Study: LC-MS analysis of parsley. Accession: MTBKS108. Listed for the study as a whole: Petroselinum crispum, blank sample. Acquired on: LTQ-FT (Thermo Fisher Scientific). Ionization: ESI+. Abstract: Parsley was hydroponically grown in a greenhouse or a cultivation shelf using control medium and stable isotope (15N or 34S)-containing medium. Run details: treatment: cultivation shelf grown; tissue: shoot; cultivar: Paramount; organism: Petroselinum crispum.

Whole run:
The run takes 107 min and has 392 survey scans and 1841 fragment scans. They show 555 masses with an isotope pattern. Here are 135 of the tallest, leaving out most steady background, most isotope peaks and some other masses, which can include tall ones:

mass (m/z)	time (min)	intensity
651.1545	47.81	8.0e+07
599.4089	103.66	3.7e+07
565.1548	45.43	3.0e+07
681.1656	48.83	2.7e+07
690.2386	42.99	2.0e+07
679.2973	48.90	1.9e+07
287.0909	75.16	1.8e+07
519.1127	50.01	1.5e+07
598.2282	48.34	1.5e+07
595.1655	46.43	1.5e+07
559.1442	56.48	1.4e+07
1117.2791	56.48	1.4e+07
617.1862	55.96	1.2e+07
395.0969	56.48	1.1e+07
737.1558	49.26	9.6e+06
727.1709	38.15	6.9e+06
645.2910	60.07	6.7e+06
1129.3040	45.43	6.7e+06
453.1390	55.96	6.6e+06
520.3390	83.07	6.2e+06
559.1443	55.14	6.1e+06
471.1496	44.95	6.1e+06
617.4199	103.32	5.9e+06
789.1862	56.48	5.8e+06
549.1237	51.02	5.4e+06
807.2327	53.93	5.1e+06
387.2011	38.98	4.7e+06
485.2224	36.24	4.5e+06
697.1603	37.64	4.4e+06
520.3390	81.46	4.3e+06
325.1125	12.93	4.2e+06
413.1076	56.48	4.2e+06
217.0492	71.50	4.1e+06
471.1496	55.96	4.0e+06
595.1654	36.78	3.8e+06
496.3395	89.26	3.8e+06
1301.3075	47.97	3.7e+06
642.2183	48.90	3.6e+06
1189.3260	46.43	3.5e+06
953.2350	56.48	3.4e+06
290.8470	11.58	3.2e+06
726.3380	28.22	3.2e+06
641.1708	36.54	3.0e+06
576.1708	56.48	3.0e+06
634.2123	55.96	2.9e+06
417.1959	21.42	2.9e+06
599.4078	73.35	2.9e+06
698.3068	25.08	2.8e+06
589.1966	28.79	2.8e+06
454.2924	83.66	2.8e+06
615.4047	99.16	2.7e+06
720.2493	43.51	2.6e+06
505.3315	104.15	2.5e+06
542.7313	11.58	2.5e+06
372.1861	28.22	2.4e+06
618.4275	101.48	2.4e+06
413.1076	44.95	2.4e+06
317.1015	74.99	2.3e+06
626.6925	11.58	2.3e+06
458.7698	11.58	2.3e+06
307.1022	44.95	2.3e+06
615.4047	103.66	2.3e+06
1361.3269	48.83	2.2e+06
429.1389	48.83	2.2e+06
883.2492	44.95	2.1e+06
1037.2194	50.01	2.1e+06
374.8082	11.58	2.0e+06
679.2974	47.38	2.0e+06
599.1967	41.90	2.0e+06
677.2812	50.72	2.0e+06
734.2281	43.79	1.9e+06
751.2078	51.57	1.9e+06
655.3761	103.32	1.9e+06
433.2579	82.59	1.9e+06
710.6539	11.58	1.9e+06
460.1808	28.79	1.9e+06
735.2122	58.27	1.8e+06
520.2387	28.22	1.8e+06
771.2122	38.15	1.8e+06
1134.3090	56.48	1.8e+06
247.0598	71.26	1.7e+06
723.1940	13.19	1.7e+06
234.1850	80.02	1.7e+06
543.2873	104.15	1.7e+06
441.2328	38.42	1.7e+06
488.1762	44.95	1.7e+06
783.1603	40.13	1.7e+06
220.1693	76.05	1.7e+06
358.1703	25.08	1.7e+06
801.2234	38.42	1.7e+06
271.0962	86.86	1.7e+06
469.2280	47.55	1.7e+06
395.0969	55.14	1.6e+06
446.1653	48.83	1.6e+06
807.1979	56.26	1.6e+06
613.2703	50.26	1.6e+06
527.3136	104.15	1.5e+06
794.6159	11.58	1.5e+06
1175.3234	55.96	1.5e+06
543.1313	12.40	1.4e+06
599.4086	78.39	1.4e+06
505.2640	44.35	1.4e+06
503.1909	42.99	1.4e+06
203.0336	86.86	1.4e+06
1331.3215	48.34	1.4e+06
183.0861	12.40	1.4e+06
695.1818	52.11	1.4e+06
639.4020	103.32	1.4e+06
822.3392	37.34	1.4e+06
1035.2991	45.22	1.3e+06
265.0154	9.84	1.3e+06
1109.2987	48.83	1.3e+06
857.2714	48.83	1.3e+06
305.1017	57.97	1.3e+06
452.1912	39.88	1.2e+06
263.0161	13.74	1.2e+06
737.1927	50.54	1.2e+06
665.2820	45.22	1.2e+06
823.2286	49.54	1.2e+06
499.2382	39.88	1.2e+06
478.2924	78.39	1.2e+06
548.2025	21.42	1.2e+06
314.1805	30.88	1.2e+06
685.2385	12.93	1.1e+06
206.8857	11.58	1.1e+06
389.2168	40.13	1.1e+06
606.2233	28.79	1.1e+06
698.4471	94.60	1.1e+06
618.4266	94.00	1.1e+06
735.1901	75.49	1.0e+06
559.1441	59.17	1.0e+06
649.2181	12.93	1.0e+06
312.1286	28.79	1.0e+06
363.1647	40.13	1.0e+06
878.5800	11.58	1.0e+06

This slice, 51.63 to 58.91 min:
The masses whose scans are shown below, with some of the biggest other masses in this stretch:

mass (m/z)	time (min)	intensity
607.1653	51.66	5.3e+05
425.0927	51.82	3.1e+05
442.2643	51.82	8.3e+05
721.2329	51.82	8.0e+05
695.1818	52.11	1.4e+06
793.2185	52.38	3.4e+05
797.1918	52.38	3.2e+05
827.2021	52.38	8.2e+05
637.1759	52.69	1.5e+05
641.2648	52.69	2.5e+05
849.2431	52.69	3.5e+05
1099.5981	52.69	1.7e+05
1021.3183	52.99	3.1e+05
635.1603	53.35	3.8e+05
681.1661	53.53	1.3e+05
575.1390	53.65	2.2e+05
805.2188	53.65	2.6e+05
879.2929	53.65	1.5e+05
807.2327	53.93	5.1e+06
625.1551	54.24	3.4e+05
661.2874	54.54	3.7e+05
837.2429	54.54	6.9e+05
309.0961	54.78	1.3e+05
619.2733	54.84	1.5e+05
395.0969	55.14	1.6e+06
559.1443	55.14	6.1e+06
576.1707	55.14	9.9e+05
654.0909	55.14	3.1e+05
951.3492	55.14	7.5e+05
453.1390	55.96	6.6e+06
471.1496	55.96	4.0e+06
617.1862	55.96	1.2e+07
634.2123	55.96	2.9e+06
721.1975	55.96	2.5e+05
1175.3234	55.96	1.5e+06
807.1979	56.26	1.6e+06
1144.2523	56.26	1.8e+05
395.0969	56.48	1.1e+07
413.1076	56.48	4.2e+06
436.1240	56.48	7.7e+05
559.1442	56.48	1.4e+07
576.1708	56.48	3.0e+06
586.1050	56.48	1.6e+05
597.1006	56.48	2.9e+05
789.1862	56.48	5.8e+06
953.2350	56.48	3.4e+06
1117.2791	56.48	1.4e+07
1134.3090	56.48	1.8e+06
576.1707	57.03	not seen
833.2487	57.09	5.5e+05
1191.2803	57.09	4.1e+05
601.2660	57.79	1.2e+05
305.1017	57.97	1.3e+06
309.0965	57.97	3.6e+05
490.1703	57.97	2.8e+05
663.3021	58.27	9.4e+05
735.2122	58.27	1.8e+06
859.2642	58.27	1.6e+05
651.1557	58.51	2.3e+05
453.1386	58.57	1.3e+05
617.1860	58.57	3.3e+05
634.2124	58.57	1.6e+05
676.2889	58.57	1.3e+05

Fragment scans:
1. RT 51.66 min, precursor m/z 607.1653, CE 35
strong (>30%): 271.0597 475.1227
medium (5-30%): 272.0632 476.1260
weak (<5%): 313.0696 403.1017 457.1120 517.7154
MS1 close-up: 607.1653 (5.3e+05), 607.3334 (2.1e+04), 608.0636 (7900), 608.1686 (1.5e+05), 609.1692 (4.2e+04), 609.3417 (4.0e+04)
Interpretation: C28H31O15+; most likely C28H30O15 as [M+H]+. No structure assigned. Confidence 0.86.
Peak formulas, by exact mass: 271.0597: C15H11O5+; 475.1227: C23H23O11+

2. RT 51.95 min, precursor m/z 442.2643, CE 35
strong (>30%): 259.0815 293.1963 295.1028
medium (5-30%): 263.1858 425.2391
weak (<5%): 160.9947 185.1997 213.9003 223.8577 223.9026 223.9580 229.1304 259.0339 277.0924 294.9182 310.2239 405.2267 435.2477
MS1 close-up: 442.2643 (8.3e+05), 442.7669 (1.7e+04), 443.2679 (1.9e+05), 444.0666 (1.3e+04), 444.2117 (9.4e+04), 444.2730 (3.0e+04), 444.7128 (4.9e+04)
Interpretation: Tentative composition C19H40NO10+. Some main peaks are unassigned, so the spectrum may be mixed.

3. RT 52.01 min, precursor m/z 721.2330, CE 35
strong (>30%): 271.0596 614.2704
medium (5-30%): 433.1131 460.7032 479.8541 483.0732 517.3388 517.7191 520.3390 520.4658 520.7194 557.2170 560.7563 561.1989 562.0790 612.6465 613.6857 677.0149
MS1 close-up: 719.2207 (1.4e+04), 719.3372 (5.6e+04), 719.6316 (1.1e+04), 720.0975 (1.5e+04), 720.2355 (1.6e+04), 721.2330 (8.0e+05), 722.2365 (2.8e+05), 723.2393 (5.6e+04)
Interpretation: Tentative composition C34H41O17+. Confidence 0.60.
Peak formulas, by exact mass: 271.0596: C15H11O5+; 433.1131: C21H21O10+; 557.2170: C33H33O8+; 561.1989: C28H33O12+

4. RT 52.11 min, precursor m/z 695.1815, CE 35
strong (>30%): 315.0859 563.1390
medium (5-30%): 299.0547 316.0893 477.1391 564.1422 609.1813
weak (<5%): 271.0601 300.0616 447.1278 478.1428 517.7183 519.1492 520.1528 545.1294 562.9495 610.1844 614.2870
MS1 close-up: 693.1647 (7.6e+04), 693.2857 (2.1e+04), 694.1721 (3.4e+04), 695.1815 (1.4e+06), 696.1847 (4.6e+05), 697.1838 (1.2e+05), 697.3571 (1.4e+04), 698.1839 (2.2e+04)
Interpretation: Composition C31H35O18+; not identified further. Confidence 0.99.
Peak formulas, by exact mass: 299.0547: C16H11O6+; 315.0859: C17H15O6+; 477.1391: C23H25O11+; 519.1492: C25H27O12+; 563.1390: C26H27O14+; 609.1813: C28H33O15+ loss of C3H2O3

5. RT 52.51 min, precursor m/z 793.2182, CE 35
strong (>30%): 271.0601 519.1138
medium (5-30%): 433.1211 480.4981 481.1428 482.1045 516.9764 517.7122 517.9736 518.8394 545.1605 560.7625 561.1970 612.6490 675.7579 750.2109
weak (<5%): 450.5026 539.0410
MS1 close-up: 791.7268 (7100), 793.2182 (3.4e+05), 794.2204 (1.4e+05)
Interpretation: Tentative composition C36H41O20+. Confidence 0.53.
Peak formulas, by exact mass: 271.0601: C15H11O5+; 433.1211: C32H17O2+; 519.1138: C24H23O13+; 561.1970: C28H33O12+

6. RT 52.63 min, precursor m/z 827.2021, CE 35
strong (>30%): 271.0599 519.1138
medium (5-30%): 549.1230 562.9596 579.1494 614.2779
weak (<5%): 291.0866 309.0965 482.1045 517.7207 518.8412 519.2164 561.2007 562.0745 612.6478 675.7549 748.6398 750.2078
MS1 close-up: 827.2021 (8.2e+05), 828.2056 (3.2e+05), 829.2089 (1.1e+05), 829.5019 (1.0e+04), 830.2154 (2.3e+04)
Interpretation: C39H39O20+; most likely C39H38O20 as [M+H]+. No structure assigned. Confidence 0.81.
Peak formulas, by exact mass: 271.0599: C15H11O5+; 291.0866: C15H15O6+; 519.1138: C24H23O13+; 549.1230: C25H25O14+; 579.1494: C30H27O12+
Candidates for C39H39O20 [M]+, with the chance of each: Monodemalonylmonardaein, O=C(O)CC(=O)OCC1OC(Oc2cc(O)cc3[o+]c(-c4ccc(O)cc4)c(OC4OC(COC(=O)C=Cc5ccc(O)cc5)C(O)C(O)C4O)cc23)C(O)C(O)C1O, p=0.10; other, p=0.90

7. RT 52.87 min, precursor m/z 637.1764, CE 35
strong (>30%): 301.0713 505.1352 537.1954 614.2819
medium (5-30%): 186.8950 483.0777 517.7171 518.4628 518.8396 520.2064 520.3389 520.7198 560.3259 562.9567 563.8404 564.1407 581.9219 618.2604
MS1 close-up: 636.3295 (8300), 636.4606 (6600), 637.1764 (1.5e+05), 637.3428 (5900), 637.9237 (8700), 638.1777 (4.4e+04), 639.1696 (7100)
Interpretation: Composition C29H33O16+; not identified further. Confidence 0.97.
Peak formulas, by exact mass: 301.0713: C16H13O6+; 483.0777: C20H19O14+; 505.1352: C24H25O12+; 537.1954: C26H33O12+ loss of C3O4

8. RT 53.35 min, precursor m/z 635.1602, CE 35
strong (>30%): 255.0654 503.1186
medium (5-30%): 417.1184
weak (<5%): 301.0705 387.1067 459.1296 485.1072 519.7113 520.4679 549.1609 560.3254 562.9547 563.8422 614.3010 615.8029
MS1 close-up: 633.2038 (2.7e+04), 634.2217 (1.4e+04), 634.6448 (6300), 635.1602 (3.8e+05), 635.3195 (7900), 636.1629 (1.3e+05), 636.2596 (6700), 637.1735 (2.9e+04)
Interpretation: C29H31O16+; most likely C29H30O16 as [M+H]+. No structure assigned. Confidence 0.93.
Peak formulas, by exact mass: 255.0654: C15H11O4+; 417.1184: C21H21O9+; 503.1186: C24H23O12+

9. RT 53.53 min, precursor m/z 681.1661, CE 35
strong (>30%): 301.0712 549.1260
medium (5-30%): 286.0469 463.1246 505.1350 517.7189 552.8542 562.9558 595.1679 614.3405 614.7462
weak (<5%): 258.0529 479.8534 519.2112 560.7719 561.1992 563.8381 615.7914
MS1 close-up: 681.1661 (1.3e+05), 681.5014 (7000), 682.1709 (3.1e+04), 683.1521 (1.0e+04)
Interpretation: C30H33O18+; most likely C30H32O18 as [M+H]+. No structure assigned. Confidence 0.75.
Peak formulas, by exact mass: 301.0712: C16H13O6+; 463.1246: C22H23O11+; 505.1350: C24H25O12+; 549.1260: C25H25O14+; 595.1679: C27H31O15+ loss of C3H2O3

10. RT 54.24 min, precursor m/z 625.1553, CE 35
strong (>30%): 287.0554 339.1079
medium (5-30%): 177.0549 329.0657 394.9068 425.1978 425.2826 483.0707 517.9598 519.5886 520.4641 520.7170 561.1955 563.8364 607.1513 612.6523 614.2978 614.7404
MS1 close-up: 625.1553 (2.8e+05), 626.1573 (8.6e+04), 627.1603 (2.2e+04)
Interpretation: Tentative composition C31H29O14+.

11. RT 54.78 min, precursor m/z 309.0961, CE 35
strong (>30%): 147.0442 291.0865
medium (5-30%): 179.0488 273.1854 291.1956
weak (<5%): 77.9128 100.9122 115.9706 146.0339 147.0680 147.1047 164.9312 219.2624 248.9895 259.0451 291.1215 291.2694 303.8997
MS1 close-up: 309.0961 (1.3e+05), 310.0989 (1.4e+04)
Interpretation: Tentative composition C15H17O7+. Confidence 0.58.
Peak formulas, by exact mass: 147.0442: C9H7O2+; 179.0488: C13H7O+; 291.0865: C15H15O6+ loss of H2O

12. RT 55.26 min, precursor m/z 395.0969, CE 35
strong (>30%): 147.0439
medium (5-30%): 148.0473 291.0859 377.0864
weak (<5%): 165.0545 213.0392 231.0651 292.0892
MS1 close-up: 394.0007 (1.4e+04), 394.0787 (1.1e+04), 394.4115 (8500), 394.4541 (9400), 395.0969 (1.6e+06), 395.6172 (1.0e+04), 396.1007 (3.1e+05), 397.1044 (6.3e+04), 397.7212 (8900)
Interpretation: Composition C18H19O10+; not identified further. Confidence 0.99. Class: Cinnamic acids and derivatives.
Peak formulas, by exact mass: 147.0439: C9H7O2+; 291.0859: C15H15O6+; 377.0864: C18H17O9+ loss of H2O

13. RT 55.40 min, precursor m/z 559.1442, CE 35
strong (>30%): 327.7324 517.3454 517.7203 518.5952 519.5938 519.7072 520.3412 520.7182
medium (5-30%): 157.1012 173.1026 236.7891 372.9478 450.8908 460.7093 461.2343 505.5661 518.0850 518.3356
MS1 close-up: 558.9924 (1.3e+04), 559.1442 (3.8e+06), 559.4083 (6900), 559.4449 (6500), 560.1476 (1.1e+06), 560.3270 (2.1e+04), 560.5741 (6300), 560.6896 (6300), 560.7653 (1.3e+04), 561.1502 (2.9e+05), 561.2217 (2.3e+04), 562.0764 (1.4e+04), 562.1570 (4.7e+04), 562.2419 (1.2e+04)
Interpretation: Formula: undetermined. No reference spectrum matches.

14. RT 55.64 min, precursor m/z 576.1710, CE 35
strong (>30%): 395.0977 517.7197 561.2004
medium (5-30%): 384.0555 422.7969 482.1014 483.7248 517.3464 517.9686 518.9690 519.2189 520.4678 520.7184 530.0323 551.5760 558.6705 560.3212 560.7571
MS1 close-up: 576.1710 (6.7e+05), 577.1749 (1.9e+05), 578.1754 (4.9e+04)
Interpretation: Tentative composition C27H30NO13+. Some main peaks are unassigned, so the spectrum may be mixed.

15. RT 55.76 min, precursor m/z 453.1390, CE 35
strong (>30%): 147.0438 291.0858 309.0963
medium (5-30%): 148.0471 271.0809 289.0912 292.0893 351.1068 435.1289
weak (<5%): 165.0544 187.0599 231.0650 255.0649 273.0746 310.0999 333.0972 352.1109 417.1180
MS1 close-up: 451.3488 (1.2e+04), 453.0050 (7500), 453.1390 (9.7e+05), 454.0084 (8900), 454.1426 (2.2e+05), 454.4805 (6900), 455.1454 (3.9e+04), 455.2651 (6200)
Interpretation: Composition C21H25O11+; not identified further. Confidence 0.99.
Peak formulas, by exact mass: 147.0438: C9H7O2+; 271.0809: C12H15O7+; 289.0912: C12H17O8+; 291.0858: C15H15O6+; 309.0963: C15H17O7+; 351.1068: C17H19O8+; 435.1289: C21H23O10+ loss of H2O

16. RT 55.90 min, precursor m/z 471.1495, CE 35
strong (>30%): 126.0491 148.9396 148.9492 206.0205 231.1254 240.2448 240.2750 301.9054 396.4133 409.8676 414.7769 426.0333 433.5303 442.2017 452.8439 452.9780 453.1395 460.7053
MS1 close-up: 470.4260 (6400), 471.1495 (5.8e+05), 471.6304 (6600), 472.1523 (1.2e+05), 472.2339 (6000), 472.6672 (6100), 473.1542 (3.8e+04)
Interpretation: Tentative composition C21H27O12+. Another ion of the same compound would help confirm this. Some main peaks are unassigned, so the spectrum may be mixed.

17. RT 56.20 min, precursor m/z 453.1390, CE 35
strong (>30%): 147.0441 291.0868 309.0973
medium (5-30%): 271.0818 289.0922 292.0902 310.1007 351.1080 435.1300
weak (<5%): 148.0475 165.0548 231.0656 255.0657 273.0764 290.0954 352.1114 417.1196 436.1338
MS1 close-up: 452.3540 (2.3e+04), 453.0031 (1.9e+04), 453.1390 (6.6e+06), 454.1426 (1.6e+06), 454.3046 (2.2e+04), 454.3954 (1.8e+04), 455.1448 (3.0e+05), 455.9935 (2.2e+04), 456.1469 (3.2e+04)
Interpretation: This mass peaks at the same time as that of scan 16, whose fragments include this mass, so it may be a piece formed before the scan. From this scan alone: Composition C21H25O11+; not identified further. Confidence 0.99.
Peak formulas, by exact mass: 147.0441: C9H7O2+; 271.0818: C12H15O7+; 289.0922: C12H17O8+; 291.0868: C15H15O6+; 309.0973: C15H17O7+; 351.1080: C17H19O8+; 435.1300: C21H23O10+ loss of H2O

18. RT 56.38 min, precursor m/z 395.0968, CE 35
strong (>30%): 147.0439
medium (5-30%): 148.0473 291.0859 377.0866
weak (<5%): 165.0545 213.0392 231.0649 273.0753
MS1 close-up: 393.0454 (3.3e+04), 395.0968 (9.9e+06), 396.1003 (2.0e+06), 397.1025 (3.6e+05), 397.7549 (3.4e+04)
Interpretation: Composition C18H19O10+; not identified further. Confidence 0.99. Class: Cinnamic acids and derivatives.
Peak formulas, by exact mass: 147.0439: C9H7O2+; 231.0649: C13H11O4+; 291.0859: C15H15O6+; 377.0866: C18H17O9+ loss of H2O

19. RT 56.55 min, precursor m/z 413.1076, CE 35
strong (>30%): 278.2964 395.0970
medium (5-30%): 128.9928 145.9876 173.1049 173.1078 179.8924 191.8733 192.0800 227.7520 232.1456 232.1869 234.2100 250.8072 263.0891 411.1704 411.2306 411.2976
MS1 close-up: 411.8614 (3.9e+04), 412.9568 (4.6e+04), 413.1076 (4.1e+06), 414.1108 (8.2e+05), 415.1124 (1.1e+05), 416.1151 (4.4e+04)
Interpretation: Neutral losses: H2O to 395.0970. Formula: undetermined. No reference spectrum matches.

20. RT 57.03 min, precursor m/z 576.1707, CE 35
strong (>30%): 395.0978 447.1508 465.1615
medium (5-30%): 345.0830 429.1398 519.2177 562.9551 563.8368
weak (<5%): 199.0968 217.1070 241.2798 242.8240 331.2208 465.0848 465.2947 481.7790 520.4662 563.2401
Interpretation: Tentative composition C27H30NO13+. Confidence 0.60.
Peak formulas, by exact mass: 217.1070: C10H17O5+; 345.0830: C14H17O10+; 395.0978: C18H19O10+; 429.1398: C19H25O11+; 465.1615: C22H27NO10+•

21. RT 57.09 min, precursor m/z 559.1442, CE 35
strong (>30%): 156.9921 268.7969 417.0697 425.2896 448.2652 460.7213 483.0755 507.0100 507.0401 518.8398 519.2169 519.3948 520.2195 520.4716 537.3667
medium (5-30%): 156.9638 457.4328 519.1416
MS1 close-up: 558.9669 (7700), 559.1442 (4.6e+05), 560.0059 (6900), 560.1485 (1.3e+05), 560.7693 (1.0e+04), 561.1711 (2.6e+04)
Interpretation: Tentative composition C27H27O13+. This scan alone may not settle the call. Some main peaks are unassigned, so the spectrum may be mixed.

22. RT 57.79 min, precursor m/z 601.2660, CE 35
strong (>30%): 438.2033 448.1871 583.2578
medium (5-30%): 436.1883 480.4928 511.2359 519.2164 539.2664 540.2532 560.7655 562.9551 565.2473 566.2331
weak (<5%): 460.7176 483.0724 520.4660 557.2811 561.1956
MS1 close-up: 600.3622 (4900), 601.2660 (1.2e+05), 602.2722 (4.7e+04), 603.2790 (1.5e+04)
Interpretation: C33H37N4O7+; most likely C33H36N4O7 as [M+H]+. No structure assigned. Confidence 0.91.
Peak formulas, by exact mass: 438.2033: C24H28N3O5+; 448.1871: C25H26N3O5+; 539.2664: C32H35N4O4+ loss of CH2O3; 565.2473: C33H33N4O5+ loss of 2 H2O; 583.2578: C33H35N4O6+ loss of H2O

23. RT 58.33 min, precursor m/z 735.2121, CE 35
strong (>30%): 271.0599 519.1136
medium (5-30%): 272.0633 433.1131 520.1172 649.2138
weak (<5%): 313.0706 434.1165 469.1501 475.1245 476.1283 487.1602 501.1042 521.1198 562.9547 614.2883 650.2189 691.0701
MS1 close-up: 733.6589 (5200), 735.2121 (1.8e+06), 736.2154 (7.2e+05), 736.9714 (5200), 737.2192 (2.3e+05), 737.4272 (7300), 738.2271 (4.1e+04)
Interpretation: Candidate ion formulas, none certain: C32H40NaO18+, score 0.13. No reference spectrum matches.

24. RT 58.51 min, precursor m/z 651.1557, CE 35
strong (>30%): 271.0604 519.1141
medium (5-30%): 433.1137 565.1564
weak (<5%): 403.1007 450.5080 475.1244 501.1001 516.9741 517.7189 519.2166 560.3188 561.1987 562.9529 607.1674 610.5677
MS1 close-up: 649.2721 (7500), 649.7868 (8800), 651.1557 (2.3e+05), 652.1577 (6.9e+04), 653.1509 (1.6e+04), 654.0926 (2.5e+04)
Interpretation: C29H31O17+; most likely C29H30O17 as [M+H]+. No structure assigned. Confidence 0.74.
Peak formulas, by exact mass: 271.0604: C15H11O5+; 433.1137: C21H21O10+; 475.1244: C23H23O11+; 519.1141: C24H23O13+; 565.1564: C26H29O14+ loss of C3H2O3

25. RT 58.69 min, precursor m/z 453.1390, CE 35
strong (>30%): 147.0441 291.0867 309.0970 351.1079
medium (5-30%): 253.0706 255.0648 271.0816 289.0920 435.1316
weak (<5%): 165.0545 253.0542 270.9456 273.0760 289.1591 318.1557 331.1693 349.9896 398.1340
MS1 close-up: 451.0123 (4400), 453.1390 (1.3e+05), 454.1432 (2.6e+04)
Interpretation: Composition C21H25O11+; not identified further. Confidence 0.99.
Peak formulas, by exact mass: 147.0441: C9H7O2+; 253.0706: C12H13O6+; 255.0648: C15H11O4+; 271.0816: C12H15O7+; 289.0920: C12H17O8+; 291.0867: C15H15O6+; 309.0970: C15H17O7+; 351.1079: C17H19O8+

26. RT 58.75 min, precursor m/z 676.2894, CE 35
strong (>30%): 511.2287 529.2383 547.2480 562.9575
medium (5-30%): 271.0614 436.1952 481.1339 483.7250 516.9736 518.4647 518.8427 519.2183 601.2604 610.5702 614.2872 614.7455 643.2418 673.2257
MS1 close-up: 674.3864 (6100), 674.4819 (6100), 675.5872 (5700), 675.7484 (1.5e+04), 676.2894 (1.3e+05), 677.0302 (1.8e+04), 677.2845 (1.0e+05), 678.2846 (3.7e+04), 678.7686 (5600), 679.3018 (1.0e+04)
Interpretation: Neutral losses: C5H7NO3 to 547.2480. Candidate ion formulas, none certain: C41H42NO8+, score 0.22. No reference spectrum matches.

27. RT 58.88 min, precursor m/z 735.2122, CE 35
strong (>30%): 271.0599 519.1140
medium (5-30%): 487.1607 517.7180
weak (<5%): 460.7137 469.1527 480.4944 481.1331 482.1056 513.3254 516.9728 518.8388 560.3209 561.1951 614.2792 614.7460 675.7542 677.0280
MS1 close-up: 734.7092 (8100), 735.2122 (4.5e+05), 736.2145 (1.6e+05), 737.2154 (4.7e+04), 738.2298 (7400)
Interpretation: Candidate ion formulas, none certain: C34H39O18+, score 0.83; C32H40NaO18+, score 0.11. Top candidate: [M+H]+ of C34H38O18. Under C34H39O18+: assigned product ions: 519.1140 C24H23O13+, 487.1607 C25H27O10+, 271.0599 C15H11O5+. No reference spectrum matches.

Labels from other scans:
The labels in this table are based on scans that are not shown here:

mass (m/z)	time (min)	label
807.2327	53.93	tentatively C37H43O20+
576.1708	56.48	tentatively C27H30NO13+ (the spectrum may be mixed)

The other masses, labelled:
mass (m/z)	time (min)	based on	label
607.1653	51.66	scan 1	probably C28H30O15 [M+H]+
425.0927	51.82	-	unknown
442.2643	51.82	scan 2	tentatively C19H40NO10+ (the spectrum may be mixed)
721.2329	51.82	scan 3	tentatively C34H41O17+
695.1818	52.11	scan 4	C31H35O18+
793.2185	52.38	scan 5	tentatively C36H41O20+
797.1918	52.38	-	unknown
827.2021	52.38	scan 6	probably C39H38O20 [M+H]+
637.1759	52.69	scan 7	C29H33O16+
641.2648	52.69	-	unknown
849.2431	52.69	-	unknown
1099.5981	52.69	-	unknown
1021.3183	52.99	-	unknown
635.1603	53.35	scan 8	probably C29H30O16 [M+H]+
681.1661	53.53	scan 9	probably C30H32O18 [M+H]+
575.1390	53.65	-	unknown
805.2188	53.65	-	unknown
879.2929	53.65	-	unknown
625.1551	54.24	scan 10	tentatively C31H29O14+
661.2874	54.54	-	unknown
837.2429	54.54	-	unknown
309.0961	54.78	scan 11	tentatively C15H17O7+
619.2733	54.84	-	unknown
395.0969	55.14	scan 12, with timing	C18H19O10+, probably an in-source fragment of the molecule that gives 576.1707 (tentatively C27H30NO13+)
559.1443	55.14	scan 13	unknown
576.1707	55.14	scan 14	tentatively C27H30NO13+ (the spectrum may be mixed)
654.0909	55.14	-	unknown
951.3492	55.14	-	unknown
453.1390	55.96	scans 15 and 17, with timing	C21H25O11+, probably an in-source fragment of the molecule that gives 471.1496 (tentatively C21H27O12+)
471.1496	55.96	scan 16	tentatively C21H27O12+ (the spectrum may be mixed)
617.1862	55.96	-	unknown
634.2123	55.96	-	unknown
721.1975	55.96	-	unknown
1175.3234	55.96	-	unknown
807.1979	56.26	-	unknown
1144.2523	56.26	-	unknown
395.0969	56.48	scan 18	C18H19O10+
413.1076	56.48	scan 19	unknown
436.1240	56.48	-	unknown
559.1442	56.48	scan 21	tentatively C27H27O13+ (the spectrum may be mixed), which with 597.1006, 1117.2791 and 1134.3090 fits [M+H]+ of C27H26O13
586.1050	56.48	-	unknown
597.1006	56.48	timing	probably [M+K]+ of the molecule that gives 559.1442 (tentatively C27H26O13)
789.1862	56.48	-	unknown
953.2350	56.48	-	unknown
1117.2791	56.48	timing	probably [2M+H]+ of the molecule that gives 559.1442 (tentatively C27H26O13)
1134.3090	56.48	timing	probably [2M+NH4]+ of the molecule that gives 559.1442 (tentatively C27H26O13)
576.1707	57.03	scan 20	tentatively C27H30NO13+ (not in the survey scan, so doubtful)
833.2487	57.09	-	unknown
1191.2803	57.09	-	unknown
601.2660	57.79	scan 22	probably C33H36N4O7 [M+H]+
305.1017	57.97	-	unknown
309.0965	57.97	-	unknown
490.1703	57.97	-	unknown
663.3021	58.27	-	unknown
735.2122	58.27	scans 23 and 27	unknown
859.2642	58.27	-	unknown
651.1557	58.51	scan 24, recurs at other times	probably C29H30O17 [M+H]+ (perhaps background, or a peak's tail)
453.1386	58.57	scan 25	C21H25O11+
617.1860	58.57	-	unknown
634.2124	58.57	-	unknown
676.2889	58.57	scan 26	unknown

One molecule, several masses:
- At 56.48 min, 4 masses probably come from one molecule, C27H26O13: 559.1442 [M+H]+, 597.1006 [M+K]+, 1117.2791 [2M+H]+ and 1134.3090 [2M+NH4]+.